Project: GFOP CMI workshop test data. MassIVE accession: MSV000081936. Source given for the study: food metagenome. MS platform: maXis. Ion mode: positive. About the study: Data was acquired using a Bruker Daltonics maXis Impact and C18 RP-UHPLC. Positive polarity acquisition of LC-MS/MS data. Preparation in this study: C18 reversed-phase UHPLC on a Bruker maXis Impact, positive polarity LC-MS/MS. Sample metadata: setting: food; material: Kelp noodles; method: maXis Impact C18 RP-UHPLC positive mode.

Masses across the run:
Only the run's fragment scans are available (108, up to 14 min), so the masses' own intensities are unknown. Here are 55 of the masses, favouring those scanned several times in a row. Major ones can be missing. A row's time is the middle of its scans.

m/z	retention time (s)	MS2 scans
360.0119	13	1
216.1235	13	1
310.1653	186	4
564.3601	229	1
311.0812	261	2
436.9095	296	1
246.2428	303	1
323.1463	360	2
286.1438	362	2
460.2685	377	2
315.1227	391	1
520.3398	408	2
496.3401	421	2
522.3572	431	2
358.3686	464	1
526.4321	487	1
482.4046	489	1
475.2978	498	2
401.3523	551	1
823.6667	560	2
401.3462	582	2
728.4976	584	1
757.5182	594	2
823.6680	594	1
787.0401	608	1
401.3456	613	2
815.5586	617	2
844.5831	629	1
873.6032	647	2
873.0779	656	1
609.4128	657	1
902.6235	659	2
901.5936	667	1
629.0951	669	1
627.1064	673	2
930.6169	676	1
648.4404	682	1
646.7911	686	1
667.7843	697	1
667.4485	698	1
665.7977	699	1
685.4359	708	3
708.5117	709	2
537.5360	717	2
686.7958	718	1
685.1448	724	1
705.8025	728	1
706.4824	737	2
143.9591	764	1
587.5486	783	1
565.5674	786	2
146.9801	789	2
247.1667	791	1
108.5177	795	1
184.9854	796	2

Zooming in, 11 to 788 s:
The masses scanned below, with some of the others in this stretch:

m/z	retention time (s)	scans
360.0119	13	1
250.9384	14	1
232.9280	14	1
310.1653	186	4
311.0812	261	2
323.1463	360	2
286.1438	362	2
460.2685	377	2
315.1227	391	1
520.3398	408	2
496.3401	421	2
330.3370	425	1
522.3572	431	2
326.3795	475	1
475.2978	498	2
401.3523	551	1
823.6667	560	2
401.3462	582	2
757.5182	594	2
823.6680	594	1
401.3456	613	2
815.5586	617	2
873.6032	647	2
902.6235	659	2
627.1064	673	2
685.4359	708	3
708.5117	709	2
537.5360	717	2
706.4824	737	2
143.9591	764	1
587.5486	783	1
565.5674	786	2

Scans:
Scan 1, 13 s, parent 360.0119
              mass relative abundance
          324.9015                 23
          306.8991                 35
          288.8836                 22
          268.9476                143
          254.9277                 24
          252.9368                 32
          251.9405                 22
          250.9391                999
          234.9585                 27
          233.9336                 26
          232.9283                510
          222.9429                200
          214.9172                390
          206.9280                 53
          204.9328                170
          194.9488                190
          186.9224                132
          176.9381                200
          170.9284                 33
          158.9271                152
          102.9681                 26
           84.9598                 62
Likely inorganic or metal-containing ion. Estimated probability 0.80.

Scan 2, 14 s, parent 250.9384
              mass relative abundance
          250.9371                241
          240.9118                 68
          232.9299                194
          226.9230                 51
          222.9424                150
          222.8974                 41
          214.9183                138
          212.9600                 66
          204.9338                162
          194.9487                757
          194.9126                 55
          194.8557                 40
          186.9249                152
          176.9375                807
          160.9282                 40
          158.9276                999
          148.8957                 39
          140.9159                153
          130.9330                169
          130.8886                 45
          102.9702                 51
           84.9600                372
Likely inorganic or metal-containing ion. Estimated probability 0.80.

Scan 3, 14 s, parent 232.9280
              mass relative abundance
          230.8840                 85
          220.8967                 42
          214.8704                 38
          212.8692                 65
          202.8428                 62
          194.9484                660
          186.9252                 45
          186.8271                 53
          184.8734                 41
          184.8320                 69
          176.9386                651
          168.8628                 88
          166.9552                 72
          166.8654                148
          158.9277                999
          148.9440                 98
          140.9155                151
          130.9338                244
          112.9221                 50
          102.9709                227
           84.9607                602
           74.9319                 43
Likely inorganic or metal-containing ion. Estimated probability 0.80.

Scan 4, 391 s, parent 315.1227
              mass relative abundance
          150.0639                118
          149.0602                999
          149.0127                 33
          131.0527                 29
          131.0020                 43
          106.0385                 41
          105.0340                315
Likely Diethylene glycol dibenzoate, O=C(OCCOCCOC(=O)c1ccccc1)c1ccccc1 or a close isomer (C18H18O5, [M+H]+). Estimated probability 0.89.
Peak formulas, by exact mass:
m/z 105.0340 C7H5O+
m/z 149.0602 C9H9O2+ (C9H10O3 lost)
Ranked candidates for C18H18O5 [M+H]+:
Diethylene glycol dibenzoate, O=C(OCCOCCOC(=O)c1ccccc1)c1ccccc1: 0.42
not listed: 0.58

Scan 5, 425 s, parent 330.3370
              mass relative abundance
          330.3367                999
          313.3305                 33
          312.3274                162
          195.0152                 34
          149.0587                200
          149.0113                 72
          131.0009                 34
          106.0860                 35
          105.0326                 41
Best ion formula, uncertain: C20H44NO2+. The call may need more than this one scan.

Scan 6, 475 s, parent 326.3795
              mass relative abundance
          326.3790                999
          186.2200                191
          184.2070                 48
Ion formula C22H48N+; adduct and structure open. This scan alone may not settle the call.

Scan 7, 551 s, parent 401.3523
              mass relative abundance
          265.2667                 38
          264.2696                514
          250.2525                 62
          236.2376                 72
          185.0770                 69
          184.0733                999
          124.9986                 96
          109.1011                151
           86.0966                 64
By mass alone: 109.1011 C8H13+, 86.0966 C5H12N+.

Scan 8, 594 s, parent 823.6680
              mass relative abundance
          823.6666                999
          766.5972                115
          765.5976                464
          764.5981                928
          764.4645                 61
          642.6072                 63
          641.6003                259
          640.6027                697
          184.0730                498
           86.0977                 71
C46H93N2NaO6P+; most likely C46H93N2O6P as [M+Na]+. No structure assigned. Estimated probability 0.89.
Peak formulas, by exact mass:
m/z 764.5981 C43H84NNaO6P+ (C3H9N lost)
m/z 823.6666 C46H93N2NaO6P+ (precursor)

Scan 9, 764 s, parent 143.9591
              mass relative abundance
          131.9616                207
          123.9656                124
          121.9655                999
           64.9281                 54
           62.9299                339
Likely inorganic or metal-containing ion. Estimated probability 0.80.

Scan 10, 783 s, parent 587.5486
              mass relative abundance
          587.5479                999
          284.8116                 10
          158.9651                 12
Likely inorganic or metal-containing ion. This scan alone may not settle the call. Estimated probability 0.78.

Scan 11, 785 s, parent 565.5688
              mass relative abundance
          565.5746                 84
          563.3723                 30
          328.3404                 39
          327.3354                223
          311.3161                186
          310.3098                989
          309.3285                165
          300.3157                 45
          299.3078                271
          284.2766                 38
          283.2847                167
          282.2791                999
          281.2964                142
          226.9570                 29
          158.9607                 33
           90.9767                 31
Likely N-[2-(hexadecanoylamino)ethyl]octadecanamide, CCCCCCCCCCCCCCCCCC(=O)NCCNC(=O)CCCCCCCCCCCCCCC or a close isomer (C36H72N2O2, [M+H]+). Estimated probability 0.73.
Peak formulas, by exact mass:
m/z 281.2964 C18H37N2+
m/z 282.2791 C18H36NO+
m/z 299.3078 C18H39N2O+
m/z 309.3285 C20H41N2+
m/z 310.3098 C20H40NO+

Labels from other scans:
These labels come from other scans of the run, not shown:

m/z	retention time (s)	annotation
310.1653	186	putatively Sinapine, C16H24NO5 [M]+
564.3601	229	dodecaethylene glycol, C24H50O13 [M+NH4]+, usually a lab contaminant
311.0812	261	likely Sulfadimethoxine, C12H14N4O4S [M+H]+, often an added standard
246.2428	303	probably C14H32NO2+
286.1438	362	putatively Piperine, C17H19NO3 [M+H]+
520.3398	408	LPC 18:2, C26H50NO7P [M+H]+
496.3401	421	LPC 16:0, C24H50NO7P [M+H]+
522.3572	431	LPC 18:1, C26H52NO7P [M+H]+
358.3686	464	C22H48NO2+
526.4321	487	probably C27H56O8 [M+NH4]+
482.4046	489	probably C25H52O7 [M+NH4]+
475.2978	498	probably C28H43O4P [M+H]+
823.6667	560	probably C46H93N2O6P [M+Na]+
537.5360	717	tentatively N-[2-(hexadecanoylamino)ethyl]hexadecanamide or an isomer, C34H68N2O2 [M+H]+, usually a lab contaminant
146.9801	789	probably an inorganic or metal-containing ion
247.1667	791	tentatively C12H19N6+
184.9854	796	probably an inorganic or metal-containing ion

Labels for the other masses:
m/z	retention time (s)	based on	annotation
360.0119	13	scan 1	probably an inorganic or metal-containing ion
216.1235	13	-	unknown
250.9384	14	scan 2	probably an inorganic or metal-containing ion
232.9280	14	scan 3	probably an inorganic or metal-containing ion
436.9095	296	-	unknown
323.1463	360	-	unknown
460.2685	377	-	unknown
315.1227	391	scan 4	likely Diethylene glycol dibenzoate or an isomer, C18H18O5 [M+H]+, usually a lab contaminant
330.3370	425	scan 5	tentatively C20H44NO2+
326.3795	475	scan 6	probably C22H48N+
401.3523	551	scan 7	unknown
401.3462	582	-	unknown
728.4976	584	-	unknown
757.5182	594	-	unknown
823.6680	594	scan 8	probably C46H93N2O6P [M+Na]+
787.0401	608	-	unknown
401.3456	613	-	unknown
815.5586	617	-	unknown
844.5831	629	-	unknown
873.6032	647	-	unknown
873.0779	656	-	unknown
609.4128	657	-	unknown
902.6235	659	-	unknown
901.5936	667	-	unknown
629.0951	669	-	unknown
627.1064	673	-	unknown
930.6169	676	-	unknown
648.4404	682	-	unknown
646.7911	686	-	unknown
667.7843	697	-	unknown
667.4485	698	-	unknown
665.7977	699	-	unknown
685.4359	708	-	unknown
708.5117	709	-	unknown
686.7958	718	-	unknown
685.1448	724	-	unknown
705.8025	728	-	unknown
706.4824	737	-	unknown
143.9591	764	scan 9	probably an inorganic or metal-containing ion
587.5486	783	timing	probably [M+Na]+ of the molecule that gives 565.5674 (likely N-[2-(hexadecanoylamino)ethyl]octadecanamide or an isomer), usually a lab contaminant
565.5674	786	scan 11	likely N-[2-(hexadecanoylamino)ethyl]octadecanamide or an isomer, C36H72N2O2 [M+H]+, usually a lab contaminant
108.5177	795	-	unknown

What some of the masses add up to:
- At 786 s, 2 masses probably come from one molecule, likely N-[2-(hexadecanoylamino)ethyl]octadecanamide or an isomer (C36H72N2O2), usually a lab contaminant: 565.5674 [M+H]+ and 587.5486 [M+Na]+.